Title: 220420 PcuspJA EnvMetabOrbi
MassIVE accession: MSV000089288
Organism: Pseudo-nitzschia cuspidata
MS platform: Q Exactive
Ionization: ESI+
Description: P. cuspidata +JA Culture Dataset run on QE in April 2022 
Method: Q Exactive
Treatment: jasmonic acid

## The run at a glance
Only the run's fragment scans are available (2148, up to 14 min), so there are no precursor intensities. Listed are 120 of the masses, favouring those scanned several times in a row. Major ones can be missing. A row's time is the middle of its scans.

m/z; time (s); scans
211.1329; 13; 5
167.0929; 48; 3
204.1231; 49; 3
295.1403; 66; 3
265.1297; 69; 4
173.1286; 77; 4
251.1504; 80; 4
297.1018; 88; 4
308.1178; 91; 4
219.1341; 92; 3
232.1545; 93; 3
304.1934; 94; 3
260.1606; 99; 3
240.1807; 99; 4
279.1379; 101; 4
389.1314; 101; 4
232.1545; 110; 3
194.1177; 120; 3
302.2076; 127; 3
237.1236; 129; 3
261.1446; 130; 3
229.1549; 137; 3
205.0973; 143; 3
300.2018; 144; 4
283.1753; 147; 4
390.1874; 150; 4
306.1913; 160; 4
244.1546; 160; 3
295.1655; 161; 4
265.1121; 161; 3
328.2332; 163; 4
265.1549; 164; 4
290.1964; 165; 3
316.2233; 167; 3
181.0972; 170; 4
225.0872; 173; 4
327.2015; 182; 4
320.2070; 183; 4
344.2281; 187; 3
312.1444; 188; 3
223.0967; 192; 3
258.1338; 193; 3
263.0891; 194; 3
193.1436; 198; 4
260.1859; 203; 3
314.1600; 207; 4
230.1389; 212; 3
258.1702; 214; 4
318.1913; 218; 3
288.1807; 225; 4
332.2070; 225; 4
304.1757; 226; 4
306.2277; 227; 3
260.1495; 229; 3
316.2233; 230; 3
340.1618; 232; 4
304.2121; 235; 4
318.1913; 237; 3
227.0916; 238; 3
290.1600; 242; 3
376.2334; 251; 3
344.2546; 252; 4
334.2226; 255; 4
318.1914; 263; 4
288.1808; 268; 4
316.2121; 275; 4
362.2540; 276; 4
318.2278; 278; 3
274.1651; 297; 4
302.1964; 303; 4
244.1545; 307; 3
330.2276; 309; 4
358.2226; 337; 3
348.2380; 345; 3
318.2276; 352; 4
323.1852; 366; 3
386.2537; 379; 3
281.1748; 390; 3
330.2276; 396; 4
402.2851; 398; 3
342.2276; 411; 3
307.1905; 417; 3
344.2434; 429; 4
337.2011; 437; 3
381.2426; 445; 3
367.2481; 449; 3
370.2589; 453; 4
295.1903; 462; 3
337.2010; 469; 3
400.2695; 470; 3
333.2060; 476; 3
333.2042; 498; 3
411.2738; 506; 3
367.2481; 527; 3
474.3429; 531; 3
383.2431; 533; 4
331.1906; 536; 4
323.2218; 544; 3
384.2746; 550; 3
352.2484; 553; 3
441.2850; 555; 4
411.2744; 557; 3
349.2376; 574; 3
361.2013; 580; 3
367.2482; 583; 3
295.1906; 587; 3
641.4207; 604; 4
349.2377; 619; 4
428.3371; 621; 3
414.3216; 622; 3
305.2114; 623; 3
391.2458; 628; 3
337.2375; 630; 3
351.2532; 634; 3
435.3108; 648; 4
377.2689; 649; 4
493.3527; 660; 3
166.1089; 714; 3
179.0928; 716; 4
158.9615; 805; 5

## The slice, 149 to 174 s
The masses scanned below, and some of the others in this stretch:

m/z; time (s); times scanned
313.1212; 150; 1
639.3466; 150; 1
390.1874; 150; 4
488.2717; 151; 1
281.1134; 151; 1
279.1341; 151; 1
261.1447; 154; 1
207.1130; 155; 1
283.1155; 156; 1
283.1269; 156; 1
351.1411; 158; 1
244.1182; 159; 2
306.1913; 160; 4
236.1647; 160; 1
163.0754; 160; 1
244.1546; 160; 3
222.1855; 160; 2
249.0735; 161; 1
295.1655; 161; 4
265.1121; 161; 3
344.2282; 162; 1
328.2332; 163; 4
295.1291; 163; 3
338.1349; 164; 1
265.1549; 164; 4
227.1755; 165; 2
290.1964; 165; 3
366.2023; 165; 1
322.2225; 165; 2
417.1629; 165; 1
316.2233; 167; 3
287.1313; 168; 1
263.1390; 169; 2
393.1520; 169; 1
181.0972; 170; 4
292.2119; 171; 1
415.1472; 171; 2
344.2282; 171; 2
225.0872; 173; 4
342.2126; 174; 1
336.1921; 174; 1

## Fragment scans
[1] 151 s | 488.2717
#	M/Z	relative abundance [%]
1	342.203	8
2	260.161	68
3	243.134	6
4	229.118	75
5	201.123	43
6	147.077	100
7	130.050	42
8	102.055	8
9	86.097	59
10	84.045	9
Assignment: Likely formula C21H37N5O8 ([M+H]+, ion C21H38N5O8+). Confidence 0.99. Class: Polypeptides.
Fragment ions:
  m/z 342.203 C16H28N3O5+
  m/z 260.161 C11H22N3O4+
  m/z 243.134 C11H19N2O4+
  m/z 229.118 C10H17N2O4+
  m/z 201.123 C9H17N2O3+
  m/z 147.077 C5H11N2O3+
  m/z 130.050 C5H8NO3+
  m/z 102.055 C4H8NO2+
  m/z 86.097 C5H12N+
  m/z 84.045 C4H6NO+

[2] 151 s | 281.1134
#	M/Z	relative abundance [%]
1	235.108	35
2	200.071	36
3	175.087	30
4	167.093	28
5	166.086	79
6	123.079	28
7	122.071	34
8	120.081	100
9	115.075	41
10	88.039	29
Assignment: Formula C13H16N2O5, ion [M+H]+. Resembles Asp-Phe (NC(CC(=O)O)C(=O)NC(Cc1ccccc1)C(=O)O) but not peak for peak; possibly an isomer. (Organic acids and derivatives > Carboxylic acids and derivatives).
Fragment ions:
  m/z 235.108 C12H15N2O3+ (CH2O2 lost)
  m/z 200.071 C12H10NO2+
  m/z 175.087 C10H11N2O+
  m/z 166.086 C9H12NO2+
  m/z 120.081 C8H10N+
  m/z 88.039 C3H6NO2+

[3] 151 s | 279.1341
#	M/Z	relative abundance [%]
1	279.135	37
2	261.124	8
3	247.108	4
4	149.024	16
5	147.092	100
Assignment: [M+H]+ of C14H18N2O4, probably alpha-ribazole, Cc1cc2ncn(C3OC(CO)C(O)C3O)c2cc1C. Confidence 0.80. Class: Nucleoside and nucleotide analogues.
Chance of each structure for C14H18N2O4 [M+H]+:
  alpha-ribazole, Cc1cc2ncn(C3OC(CO)C(O)C3O)c2cc1C 0.80
  not listed 0.20
Fragment ions:
  m/z 279.135 C14H19N2O4+ (precursor)
  m/z 261.124 C14H17N2O3+ (H2O lost)
  m/z 247.108 C13H15N2O3+ (CH4O lost)
  m/z 149.024 C8H5O3+
  m/z 147.092 C9H11N2+ (piece *n1cnc2cc(C)c(C)cc21)

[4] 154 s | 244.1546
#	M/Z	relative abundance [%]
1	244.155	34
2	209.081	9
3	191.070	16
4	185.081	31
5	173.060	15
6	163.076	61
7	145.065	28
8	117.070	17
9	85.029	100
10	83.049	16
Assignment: Level 3: CAR 5:1 | C12H21NO4 | [M+H]+.
Fragment ions:
  m/z 244.155 C12H22NO4+ (precursor)
  m/z 185.081 C9H13O4+ (C3H9N lost)
  m/z 163.076 C10H11O2+
  m/z 145.065 C10H9O+
  m/z 117.070 C9H9+
  m/z 85.029 C4H5O2+
  m/z 83.049 C5H7O+

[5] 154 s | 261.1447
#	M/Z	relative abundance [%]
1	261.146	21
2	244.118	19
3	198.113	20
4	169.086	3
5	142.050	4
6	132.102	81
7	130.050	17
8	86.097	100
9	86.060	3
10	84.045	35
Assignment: [M+H]+ of gamma-Glutamylleucine (C11H20N2O5); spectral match. CC(C)CC(NC(=O)CCC(N)C(=O)O)C(=O)O No standard was run, so an isomer is possible. Class: Organic acids and derivatives / Carboxylic acids and derivatives.
Fragment ions:
  m/z 261.146 C11H21N2O5+ (precursor)
  m/z 244.118 C11H18NO5+ (NH3 lost)
  m/z 198.113 C10H16NO3+ (CH5NO2 lost)
  m/z 169.086 C9H13O3+ (C2H8N2O2 lost)
  m/z 142.050 C6H8NO3+
  m/z 132.102 C6H14NO2+
  m/z 130.050 C5H8NO3+
  m/z 86.097 C5H12N+
  m/z 86.060 C4H8NO+
  m/z 84.045 C4H6NO+

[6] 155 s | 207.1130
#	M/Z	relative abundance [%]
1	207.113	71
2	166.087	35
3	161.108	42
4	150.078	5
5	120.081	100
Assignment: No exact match. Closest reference: N-acetylphenylalanine, CC(=O)NC(Cc1ccccc1)C(=O)O ([M+H]+ 208.0968), shifted by -0.9840 (+HN -O). That gives C11H14N2O2 ([M+H]+). Most simply O replaced by NH (such as acid to amide), position undetermined. The formula is firmer than the structure.
Fragment ions:
  m/z 207.113 C11H15N2O2+ (precursor)
  m/z 166.087 C9H12NO2+ (C2H3N lost)
  m/z 161.108 C10H13N2+ (CH2O2 lost)
  m/z 120.081 C8H10N+ (C3H5NO2 lost)

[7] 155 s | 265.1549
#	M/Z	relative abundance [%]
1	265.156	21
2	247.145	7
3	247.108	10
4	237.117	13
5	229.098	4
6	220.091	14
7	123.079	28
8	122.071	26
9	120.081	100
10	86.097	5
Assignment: Likely formula C14H20N2O3 ([M+H]+, ion C14H21N2O3+). Confidence 0.94. Class: Carboxylic acids and derivatives.
Chance of each structure for C14H20N2O3 [M+H]+:
  Phenylalanylvaline, CC(C)C(NC(=O)C(N)Cc1ccccc1)C(=O)O 0.18
  not listed 0.82
Fragment ions:
  m/z 265.156 C14H21N2O3+ (precursor)
  m/z 247.145 C14H19N2O2+ (H2O lost)
  m/z 120.081 C8H10N+
  m/z 86.097 C5H12N+

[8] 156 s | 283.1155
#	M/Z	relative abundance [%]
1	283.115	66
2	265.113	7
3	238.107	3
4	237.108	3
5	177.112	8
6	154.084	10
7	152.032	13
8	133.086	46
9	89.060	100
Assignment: Tentative composition C12H20NaO6+. The call may need more than this one scan. Confidence 0.82.
Fragment ions:
  m/z 283.115 C12H20NaO6+ (precursor)
  m/z 177.112 C8H17O4+
  m/z 89.060 C4H9O2+

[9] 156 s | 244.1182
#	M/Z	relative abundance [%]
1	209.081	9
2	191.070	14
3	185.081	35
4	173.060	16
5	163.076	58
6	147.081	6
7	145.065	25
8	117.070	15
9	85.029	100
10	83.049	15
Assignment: Elutes with scan 5, and together they fit one molecule, C11H20N2O5, as [M+H]+ there and [M+H-NH3]+ here. The ion is then C11H18NO5+.
Fragment ions:
  m/z 209.081 C11H13O4+ (H2O + NH3 lost)
  m/z 191.070 C11H11O3+ (2 H2O + NH3 lost)
  m/z 185.081 C9H13O4+ (C2H5NO lost)
  m/z 173.060 C11H9O2+
  m/z 163.076 C10H11O2+
  m/z 147.081 C10H11O+
  m/z 145.065 C10H9O+
  m/z 117.070 C9H9+
  m/z 85.029 C4H5O2+
  m/z 83.049 C5H7O+

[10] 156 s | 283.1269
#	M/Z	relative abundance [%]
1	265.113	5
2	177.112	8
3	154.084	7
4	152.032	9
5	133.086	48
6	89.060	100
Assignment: Elutes with scan 5, and the two masses fit one molecule, C11H20N2O5, as [M+H]+ there and [M+Na]+ here. Tentatively gamma-Glutamylleucine, CC(C)CC(NC(=O)CCC(N)C(=O)O)C(=O)O or a related isomer (C11H20N2O5, [M+Na]+). Confidence 0.58. Class: Carboxylic acids and derivatives.
Chance of each structure for C11H20N2O5 [M+Na]+:
  gamma-Glutamylleucine, CC(C)CC(NC(=O)CCC(N)C(=O)O)C(=O)O 0.19
  2-[[(4S)-4-amino-4-carboxybutanoyl]amino]hexanoic acid, CCCCC(NC(=O)CCC(N)C(=O)O)C(=O)O 0.05
  gamma-Glu-Ile, CCC(C)C(NC(=O)CCC(N)C(=O)O)C(=O)O 0.03
  not listed 0.73
Fragment ions:
  m/z 177.112 C8H17O4+
  m/z 154.084 C6H13NNaO2+
  m/z 152.032 C5H7NNaO3+
  m/z 89.060 C4H9O2+

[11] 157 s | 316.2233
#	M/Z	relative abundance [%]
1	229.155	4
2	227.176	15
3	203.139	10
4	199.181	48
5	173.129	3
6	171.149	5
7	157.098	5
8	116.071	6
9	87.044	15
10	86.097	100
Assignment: Likely formula C15H29N3O4 ([M+H]+, ion C15H30N3O4+). Confidence 0.96.
Chance of each structure for C15H29N3O4 [M+H]+:
  Leu-Leu-Ala, CC(C)CC(N)C(=O)NC(CC(C)C)C(=O)NC(C)C(=O)O 0.13
  Leu-Ile-Ala, CCC(C)C(NC(=O)C(N)CC(C)C)C(=O)NC(C)C(=O)O 0.06
  Ile-Leu-Ala, CCC(C)C(N)C(=O)NC(CC(C)C)C(=O)NC(C)C(=O)O 0.05
  Ile-Ile-Ala, CCC(C)C(N)C(=O)NC(C(=O)NC(C)C(=O)O)C(C)CC 0.04
  not listed 0.72
Fragment ions:
  m/z 229.155 C11H21N2O3+ (C4H9NO lost)
  m/z 227.176 C12H23N2O2+ (C3H7NO2 lost)
  m/z 203.139 C9H19N2O3+
  m/z 199.181 C11H23N2O+
  m/z 171.149 C9H19N2O+
  m/z 157.098 C7H13N2O2+
  m/z 116.071 C5H10NO2+
  m/z 87.044 C4H7O2+
  m/z 86.097 C5H12N+

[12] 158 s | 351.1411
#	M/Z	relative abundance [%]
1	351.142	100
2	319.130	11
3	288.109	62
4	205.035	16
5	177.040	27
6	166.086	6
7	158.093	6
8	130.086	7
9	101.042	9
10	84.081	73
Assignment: Likely formula C14H26N2O4S2 ([M+H]+, ion C14H27N2O4S2+). Confidence 0.90.
Fragment ions:
  m/z 351.142 C14H27N2O4S2+ (precursor)
  m/z 288.109 C13H22NO2S2+ (CH5NO2 lost)
  m/z 205.035 C8H13O2S2+
  m/z 177.040 C7H13OS2+
  m/z 166.086 C9H12NO2+
  m/z 130.086 C6H12NO2+
  m/z 101.042 C5H9S+
  m/z 84.081 C5H10N+

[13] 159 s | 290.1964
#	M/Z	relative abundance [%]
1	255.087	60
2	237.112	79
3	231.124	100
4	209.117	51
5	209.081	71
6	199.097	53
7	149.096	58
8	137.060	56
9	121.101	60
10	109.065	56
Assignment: The ion is C14H28NO5+. Confidence 0.97. Class: Fatty Acyls. This scan alone may not settle the call.
Fragment ions:
  m/z 209.117 C12H17O3+
  m/z 149.096 C10H13O+
  m/z 137.060 C8H9O2+
  m/z 109.065 C7H9O+

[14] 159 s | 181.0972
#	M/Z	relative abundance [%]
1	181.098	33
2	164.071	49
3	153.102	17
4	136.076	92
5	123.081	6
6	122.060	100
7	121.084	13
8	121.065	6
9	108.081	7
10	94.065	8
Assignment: The ion is C9H13N2O2+. Confidence 0.99.
Fragment ions:
  m/z 181.098 C9H13N2O2+ (precursor)
  m/z 164.071 C9H10NO2+ (NH3 lost)
  m/z 153.102 C8H13N2O+ (CO lost)
  m/z 136.076 C8H10NO+ (CH3NO lost)
  m/z 122.060 C7H8NO+ (C2H5NO lost)
  m/z 121.065 C8H9O+ (CH4N2O lost)
  m/z 108.081 C7H10N+ (C2H3NO2 lost)
  m/z 94.065 C6H8N+ (C3H5NO2 lost)

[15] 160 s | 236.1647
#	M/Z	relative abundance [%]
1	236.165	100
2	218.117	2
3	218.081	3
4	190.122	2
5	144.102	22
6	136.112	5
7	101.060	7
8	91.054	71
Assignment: The ion is C14H22NO2+. Confidence 0.99.
Chance of each structure for C14H22NO2 [M]+:
  C[N+](C)(CCCCC(=O)O)Cc1ccccc1 (in silico) 0.17
  not listed 0.83
Fragment ions:
  m/z 236.165 C14H22NO2+ (precursor)
  m/z 144.102 C7H14NO2+ (C7H8 lost)
  m/z 136.112 C9H14N+
  m/z 101.060 C5H9O2+
  m/z 91.054 C7H7+

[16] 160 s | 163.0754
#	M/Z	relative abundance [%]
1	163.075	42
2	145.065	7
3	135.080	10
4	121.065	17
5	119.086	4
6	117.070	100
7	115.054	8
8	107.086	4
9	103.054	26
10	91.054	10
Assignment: The ion is C10H11O2+. Confidence 1.00.
Fragment ions:
  m/z 163.075 C10H11O2+ (precursor)
  m/z 145.065 C10H9O+ (H2O lost)
  m/z 135.080 C9H11O+ (CO lost)
  m/z 121.065 C8H9O+ (C2H2O lost)
  m/z 117.070 C9H9+ (CH2O2 lost)
  m/z 115.054 C9H7+ (CH4O2 lost)
  m/z 103.054 C8H7+ (C2H4O2 lost)
  m/z 91.054 C7H7+ (C3H4O2 lost)

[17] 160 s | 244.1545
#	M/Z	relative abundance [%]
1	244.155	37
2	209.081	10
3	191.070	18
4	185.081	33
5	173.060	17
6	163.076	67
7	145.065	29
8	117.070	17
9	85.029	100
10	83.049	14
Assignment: Lipid: CAR 5:1 (C12H21NO4, [M+H]+).
Fragment ions:
  m/z 244.155 C12H22NO4+ (precursor)
  m/z 185.081 C9H13O4+ (C3H9N lost)
  m/z 163.076 C10H11O2+
  m/z 145.065 C10H9O+
  m/z 117.070 C9H9+
  m/z 85.029 C4H5O2+
  m/z 83.049 C5H7O+

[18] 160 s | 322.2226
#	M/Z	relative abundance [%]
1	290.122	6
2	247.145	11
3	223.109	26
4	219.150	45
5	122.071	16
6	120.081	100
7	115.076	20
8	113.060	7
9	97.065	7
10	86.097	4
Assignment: The ion is C15H32NO6+. This scan alone may not settle the call. Confidence 0.95.
Fragment ions:
  m/z 115.076 C6H11O2+
  m/z 113.060 C6H9O2+
  m/z 97.065 C6H9O+

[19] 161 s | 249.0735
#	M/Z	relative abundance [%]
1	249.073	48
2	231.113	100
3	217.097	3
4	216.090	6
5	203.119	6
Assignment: The ion is C11H14NaO5+. Another ion of the same compound would help confirm this.

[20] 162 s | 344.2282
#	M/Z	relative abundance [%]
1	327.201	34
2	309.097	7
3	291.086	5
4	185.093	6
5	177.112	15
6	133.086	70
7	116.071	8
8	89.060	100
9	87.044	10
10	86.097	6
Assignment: Likely heptaethylene glycol, OCCOCCOCCOCCOCCOCCOCCO or a close isomer (C14H30O8, [M+NH4]+). Confidence 0.88.
Chance of each structure for C14H30O8 [M+NH4]+:
  heptaethylene glycol, OCCOCCOCCOCCOCCOCCOCCO 0.14
  not listed 0.86
Fragment ions:
  m/z 327.201 C14H31O8+ (NH3 lost)
  m/z 177.112 C8H17O4+
  m/z 89.060 C4H9O2+
  m/z 87.044 C4H7O2+

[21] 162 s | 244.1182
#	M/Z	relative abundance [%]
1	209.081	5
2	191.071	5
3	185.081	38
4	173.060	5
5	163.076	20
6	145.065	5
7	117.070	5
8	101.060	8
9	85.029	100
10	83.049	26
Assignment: Elutes with scan 5, and the two masses fit one molecule, C11H20N2O5, as [M+H]+ there and [M+H-NH3]+ here. So this ion is probably C11H18NO5+.
Fragment ions:
  m/z 209.081 C11H13O4+ (H2O + NH3 lost)
  m/z 191.071 C11H11O3+ (2 H2O + NH3 lost)
  m/z 185.081 C9H13O4+ (C2H5NO lost)
  m/z 173.060 C11H9O2+
  m/z 163.076 C10H11O2+
  m/z 145.065 C10H9O+
  m/z 117.070 C9H9+
  m/z 101.060 C5H9O2+
  m/z 85.029 C4H5O2+
  m/z 83.049 C5H7O+

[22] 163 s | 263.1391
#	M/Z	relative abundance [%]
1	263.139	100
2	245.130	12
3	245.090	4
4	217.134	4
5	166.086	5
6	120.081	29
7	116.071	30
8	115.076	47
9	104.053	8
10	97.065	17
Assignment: The ion is C14H19N2O3+. Confidence 0.97. Class: Carboxylic acids and derivatives.
Fragment ions:
  m/z 263.139 C14H19N2O3+ (precursor)
  m/z 245.130 C14H17N2O2+ (H2O lost)
  m/z 217.134 C13H17N2O+ (CH2O2 lost)
  m/z 166.086 C9H12NO2+ (C5H7NO lost)
  m/z 120.081 C8H10N+
  m/z 116.071 C5H10NO2+
  m/z 115.076 C6H11O2+
  m/z 97.065 C6H9O+

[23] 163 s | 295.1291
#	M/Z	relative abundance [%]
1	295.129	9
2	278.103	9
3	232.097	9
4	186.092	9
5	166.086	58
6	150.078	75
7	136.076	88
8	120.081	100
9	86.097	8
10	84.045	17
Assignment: [M+H]+ of C14H18N2O5, probably Glutamylphenylalanine, NC(CCC(=O)NC(Cc1ccccc1)C(=O)O)C(=O)O. Confidence 0.77. Class: Carboxylic acids and derivatives.
Chance of each structure for C14H18N2O5 [M+H]+:
  Glutamylphenylalanine, NC(CCC(=O)NC(Cc1ccccc1)C(=O)O)C(=O)O 0.77
  not listed 0.23
Fragment ions:
  m/z 295.129 C14H19N2O5+ (precursor)
  m/z 278.103 C14H16NO5+ (NH3 lost)
  m/z 232.097 C13H14NO3+ (CH5NO2 lost)
  m/z 186.092 C12H12NO+
  m/z 166.086 C9H12NO2+ (piece *NC(Cc1ccccc1)C(=O)O)
  m/z 136.076 C8H10NO+
  m/z 120.081 C8H10N+ phenylalanine immonium
  m/z 86.097 C5H12N+
  m/z 84.045 C4H6NO+

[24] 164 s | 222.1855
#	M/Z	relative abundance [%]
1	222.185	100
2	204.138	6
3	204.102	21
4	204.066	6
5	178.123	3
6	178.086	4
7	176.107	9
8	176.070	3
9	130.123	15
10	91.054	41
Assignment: Tentative composition C14H24NO+. The call may need more than this one scan. Confidence 0.84.
Chance of each structure for C14H24NO [M]+:
  C[N+](C)(CCCCCO)Cc1ccccc1 (in silico) 0.14
  not listed 0.86
Fragment ions:
  m/z 222.185 C14H24NO+ (precursor)
  m/z 178.123 C11H16NO+ (C3H8 lost)
  m/z 130.123 C7H16NO+ (C7H8 lost)
  m/z 91.054 C7H7+

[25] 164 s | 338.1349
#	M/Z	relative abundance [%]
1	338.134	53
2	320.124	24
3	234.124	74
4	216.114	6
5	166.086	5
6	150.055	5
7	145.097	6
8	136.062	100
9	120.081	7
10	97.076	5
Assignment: Likely formula C15H19N3O6 ([M+H]+, ion C15H20N3O6+).

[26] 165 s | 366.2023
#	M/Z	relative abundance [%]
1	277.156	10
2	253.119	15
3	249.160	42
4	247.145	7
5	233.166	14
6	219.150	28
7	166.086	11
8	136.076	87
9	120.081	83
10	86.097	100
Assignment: Tentatively Leu-Ala-Tyr, CC(C)CC(N)C(=O)NC(C)C(=O)NC(Cc1ccc(O)cc1)C(=O)O or a related isomer (C18H27N3O5, [M+H]+). Confidence 0.50. Class: Polypeptides.
Fragment ions:
  m/z 253.119 C12H17N2O4+
  m/z 249.160 C14H21N2O2+
  m/z 247.145 C14H19N2O2+
  m/z 233.166 C14H21N2O+
  m/z 219.150 C13H19N2O+
  m/z 166.086 C9H12NO2+
  m/z 136.076 C8H10NO+
  m/z 120.081 C8H10N+
  m/z 86.097 C5H12N+

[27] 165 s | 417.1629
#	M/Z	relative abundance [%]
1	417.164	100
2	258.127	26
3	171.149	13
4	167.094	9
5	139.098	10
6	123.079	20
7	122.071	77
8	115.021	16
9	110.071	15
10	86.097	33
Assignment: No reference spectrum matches. Candidate ion formulas, none certain: C17H29N4O4S2+, score 0.12. Fragments with one fitting formula: 171.149 C9H19N2O+, 139.098 C6H11N4+, 122.071 C6H8N3+, 110.071 C5H8N3+, 86.097 C5H12N+. Possible markers: 110.071 (histidine immonium), 86.097 (leucine or isoleucine immonium).

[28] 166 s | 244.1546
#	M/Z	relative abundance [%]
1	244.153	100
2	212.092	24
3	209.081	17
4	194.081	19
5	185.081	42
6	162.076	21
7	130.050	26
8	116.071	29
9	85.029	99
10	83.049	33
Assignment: The ion is C12H22NO4+. Confidence 0.99.
Fragment ions:
  m/z 244.153 C12H22NO4+ (precursor)
  m/z 185.081 C9H13O4+ (C3H9N lost)
  m/z 162.076 C6H12NO4+ (C6H10 lost)
  m/z 130.050 C5H8NO3+
  m/z 116.071 C5H10NO2+
  m/z 85.029 C4H5O2+
  m/z 83.049 C5H7O+

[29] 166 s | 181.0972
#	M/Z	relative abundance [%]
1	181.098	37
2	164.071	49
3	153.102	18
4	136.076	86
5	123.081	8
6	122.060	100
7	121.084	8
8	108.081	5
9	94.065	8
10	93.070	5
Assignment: The ion is C9H13N2O2+. Confidence 0.99.
Fragment ions:
  m/z 181.098 C9H13N2O2+ (precursor)
  m/z 164.071 C9H10NO2+ (NH3 lost)
  m/z 153.102 C8H13N2O+ (CO lost)
  m/z 136.076 C8H10NO+ (CH3NO lost)
  m/z 122.060 C7H8NO+ (C2H5NO lost)
  m/z 108.081 C7H10N+ (C2H3NO2 lost)
  m/z 94.065 C6H8N+ (C3H5NO2 lost)
  m/z 93.070 C7H9+ (C2H4N2O2 lost)

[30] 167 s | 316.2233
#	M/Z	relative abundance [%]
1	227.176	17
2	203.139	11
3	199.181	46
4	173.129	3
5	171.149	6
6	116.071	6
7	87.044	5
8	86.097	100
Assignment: Likely formula C15H29N3O4 ([M+H]+, ion C15H30N3O4+). Confidence 0.99. Class: Polypeptides.
Chance of each structure for C15H29N3O4 [M+H]+:
  Ile-Ile-Ala, CCC(C)C(N)C(=O)NC(C(=O)NC(C)C(=O)O)C(C)CC 0.09
  Leu-Leu-Ala, CC(C)CC(N)C(=O)NC(CC(C)C)C(=O)NC(C)C(=O)O 0.06
  Ile-Leu-Ala, CCC(C)C(N)C(=O)NC(CC(C)C)C(=O)NC(C)C(=O)O 0.06
  Leu-Ile-Ala, CCC(C)C(NC(=O)C(N)CC(C)C)C(=O)NC(C)C(=O)O 0.05
  not listed 0.74
Fragment ions:
  m/z 227.176 C12H23N2O2+ (C3H7NO2 lost)
  m/z 203.139 C9H19N2O3+
  m/z 199.181 C11H23N2O+
  m/z 171.149 C9H19N2O+
  m/z 116.071 C5H10NO2+
  m/z 87.044 C4H7O2+
  m/z 86.097 C5H12N+

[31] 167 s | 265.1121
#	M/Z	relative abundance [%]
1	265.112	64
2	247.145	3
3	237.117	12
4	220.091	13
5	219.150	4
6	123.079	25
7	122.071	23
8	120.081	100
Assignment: Tentative composition C12H17N4OS+. Confidence 0.69. Class: Diazines.
Fragment ions:
  m/z 265.112 C12H17N4OS+ (precursor)
  m/z 237.117 C11H17N4S+ (CO lost)
  m/z 220.091 C11H14N3S+ (CH3NO lost)
  m/z 122.071 C6H8N3+
  m/z 120.081 C8H10N+

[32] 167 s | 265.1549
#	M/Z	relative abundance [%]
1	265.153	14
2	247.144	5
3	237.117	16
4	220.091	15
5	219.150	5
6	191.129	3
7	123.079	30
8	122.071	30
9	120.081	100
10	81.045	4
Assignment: Likely formula C14H20N2O3 ([M+H]+, ion C14H21N2O3+). Confidence 0.94. Class: Carboxylic acids and derivatives.
Chance of each structure for C14H20N2O3 [M+H]+:
  Phenylalanylvaline, CC(C)C(NC(=O)C(N)Cc1ccccc1)C(=O)O 0.27
  not listed 0.73
Fragment ions:
  m/z 265.153 C14H21N2O3+ (precursor)
  m/z 247.144 C14H19N2O2+ (H2O lost)
  m/z 219.150 C13H19N2O+ (CH2O2 lost)
  m/z 120.081 C8H10N+

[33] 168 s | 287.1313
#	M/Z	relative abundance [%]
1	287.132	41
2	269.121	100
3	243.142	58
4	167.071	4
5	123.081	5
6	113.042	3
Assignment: Tentative composition C14H23O4S+. Confidence 0.75.
Fragment ions:
  m/z 287.132 C14H23O4S+ (precursor)
  m/z 269.121 C14H21O3S+ (H2O lost)
  m/z 243.142 C13H23O2S+ (CO2 lost)
  m/z 167.071 C9H11O3+

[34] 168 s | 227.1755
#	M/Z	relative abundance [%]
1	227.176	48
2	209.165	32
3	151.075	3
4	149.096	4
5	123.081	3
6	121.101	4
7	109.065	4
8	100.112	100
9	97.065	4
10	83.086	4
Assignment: The ion is C12H23N2O2+. Confidence 1.00.
Fragment ions:
  m/z 227.176 C12H23N2O2+ (precursor)
  m/z 209.165 C12H21N2O+ (H2O lost)
  m/z 149.096 C10H13O+
  m/z 100.112 C6H14N+

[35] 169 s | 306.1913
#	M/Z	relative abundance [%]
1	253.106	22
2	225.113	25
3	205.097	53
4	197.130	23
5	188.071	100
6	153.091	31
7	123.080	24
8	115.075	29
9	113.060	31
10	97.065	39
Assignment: Tentative composition C14H28NO6+. The call may need more than this one scan. Confidence 0.58.
Fragment ions:
  m/z 225.113 C12H17O4+
  m/z 153.091 C9H13O2+
  m/z 115.075 C6H11O2+
  m/z 113.060 C6H9O2+
  m/z 97.065 C6H9O+

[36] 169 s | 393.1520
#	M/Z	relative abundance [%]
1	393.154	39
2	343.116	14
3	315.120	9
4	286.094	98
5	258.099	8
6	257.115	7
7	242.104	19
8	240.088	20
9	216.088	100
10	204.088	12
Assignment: Tentative composition C16H21N6O6+. Confidence 0.61.
Chance of each structure for C16H20N6O6 [M+H]+:
  COC(=O)NC(C(=O)OC)C(O)Cc1c(C)nc2n(C)c3nc[nH]c3c(=O)n12 0.25
  COC(Cc1c(C)nc2n(C)c3nc[nH]c3c(=O)n12)C(NC(=O)CO)C(=O)O (in silico) 0.03
  not listed 0.72
Fragment ions:
  m/z 393.154 C16H21N6O6+ (precursor)
  m/z 343.116 C15H15N6O4+
  m/z 315.120 C14H15N6O3+ (C2H6O3 lost)
  m/z 286.094 C13H12N5O3+
  m/z 258.099 C12H12N5O2+
  m/z 257.115 C12H13N6O+
  m/z 242.104 C12H12N5O+
  m/z 240.088 C12H10N5O+
  m/z 216.088 C10H10N5O+
  m/z 204.088 C9H10N5O+

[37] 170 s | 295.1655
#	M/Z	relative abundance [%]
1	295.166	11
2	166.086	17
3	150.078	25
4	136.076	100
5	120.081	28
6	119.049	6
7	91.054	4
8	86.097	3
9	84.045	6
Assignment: Tentative: H-Tyr-Leu-OH (C15H22N2O4, [M+H]+), CC(C)CC(NC(=O)C(N)Cc1ccc(O)cc1)C(=O)O, or a close isomer. (Organic acids and derivatives > Carboxylic acids and derivatives).
Fragment ions:
  m/z 295.166 C15H23N2O4+ (precursor)
  m/z 166.086 C9H12NO2+
  m/z 136.076 C8H10NO+
  m/z 120.081 C8H10N+
  m/z 119.049 C8H7O+
  m/z 91.054 C7H7+
  m/z 86.097 C5H12N+
  m/z 84.045 C4H6NO+

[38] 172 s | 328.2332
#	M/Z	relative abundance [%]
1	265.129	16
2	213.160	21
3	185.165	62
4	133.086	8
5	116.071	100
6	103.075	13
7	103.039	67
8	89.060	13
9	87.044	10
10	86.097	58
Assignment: Tentative composition C14H34NO7+. Confidence 0.87. Class: Organooxygen compounds. This scan alone may not settle the call.
Fragment ions:
  m/z 103.075 C5H11O2+
  m/z 103.039 C4H7O3+
  m/z 89.060 C4H9O2+
  m/z 87.044 C4H7O2+

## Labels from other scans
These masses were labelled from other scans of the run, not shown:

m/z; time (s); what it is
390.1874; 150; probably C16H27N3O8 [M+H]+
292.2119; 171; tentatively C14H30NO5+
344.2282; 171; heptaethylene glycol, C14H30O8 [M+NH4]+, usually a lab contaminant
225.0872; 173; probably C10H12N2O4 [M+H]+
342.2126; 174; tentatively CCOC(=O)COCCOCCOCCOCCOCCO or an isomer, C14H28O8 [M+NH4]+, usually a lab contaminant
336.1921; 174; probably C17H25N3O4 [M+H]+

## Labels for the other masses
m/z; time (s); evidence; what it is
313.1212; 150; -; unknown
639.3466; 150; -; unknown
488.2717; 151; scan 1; probably C21H37N5O8 [M+H]+
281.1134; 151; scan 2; tentatively Asp-Phe or an isomer, C13H16N2O5 [M+H]+
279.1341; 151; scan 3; likely alpha-ribazole, C14H18N2O4 [M+H]+
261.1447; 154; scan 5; putatively gamma-Glutamylleucine or an isomer, C11H20N2O5 [M+H]+
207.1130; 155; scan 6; probably C11H14N2O2 [M+H]+
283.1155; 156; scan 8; tentatively C12H20NaO6+
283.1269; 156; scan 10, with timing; probably [M+Na]+ of the molecule that gives 261.1447 (putatively gamma-Glutamylleucine or an isomer)
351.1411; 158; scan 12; probably C14H26N2O4S2 [M+H]+
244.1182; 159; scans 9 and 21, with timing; probably [M+H-NH3]+ of the molecule that gives 261.1447 (putatively gamma-Glutamylleucine or an isomer)
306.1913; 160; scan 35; tentatively C14H28NO6+
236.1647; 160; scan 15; C14H22NO2+
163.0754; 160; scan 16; C10H11O2+
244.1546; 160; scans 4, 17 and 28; CAR 5:1, C12H21NO4 [M+H]+
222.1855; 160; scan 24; tentatively C14H24NO+
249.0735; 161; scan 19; probably C11H14NaO5+
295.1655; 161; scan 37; tentatively H-Tyr-Leu-OH or an isomer, C15H22N2O4 [M+H]+
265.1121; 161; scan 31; tentatively C12H17N4OS+
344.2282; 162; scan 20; likely heptaethylene glycol or an isomer, C14H30O8 [M+NH4]+, usually a lab contaminant
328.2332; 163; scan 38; tentatively C14H34NO7+
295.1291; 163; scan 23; likely Glutamylphenylalanine, C14H18N2O5 [M+H]+
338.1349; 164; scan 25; probably C15H19N3O6 [M+H]+
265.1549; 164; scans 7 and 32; probably C14H20N2O3 [M+H]+
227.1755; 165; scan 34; C12H23N2O2+
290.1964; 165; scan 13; probably C14H28NO5+
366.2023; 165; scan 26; tentatively Leu-Ala-Tyr or an isomer, C18H27N3O5 [M+H]+
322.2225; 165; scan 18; probably C15H32NO6+
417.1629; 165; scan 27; unknown
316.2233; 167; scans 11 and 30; probably C15H29N3O4 [M+H]+
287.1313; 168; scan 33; tentatively C14H23O4S+
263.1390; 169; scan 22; C14H19N2O3+
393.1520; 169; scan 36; tentatively C16H21N6O6+
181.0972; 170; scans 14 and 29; C9H13N2O2+
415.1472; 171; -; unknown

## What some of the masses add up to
- At 154 s, 3 masses probably come from one molecule, putatively gamma-Glutamylleucine or an isomer (C11H20N2O5): 261.1447 [M+H]+, 283.1269 [M+Na]+ and 244.1182 [M+H-NH3]+.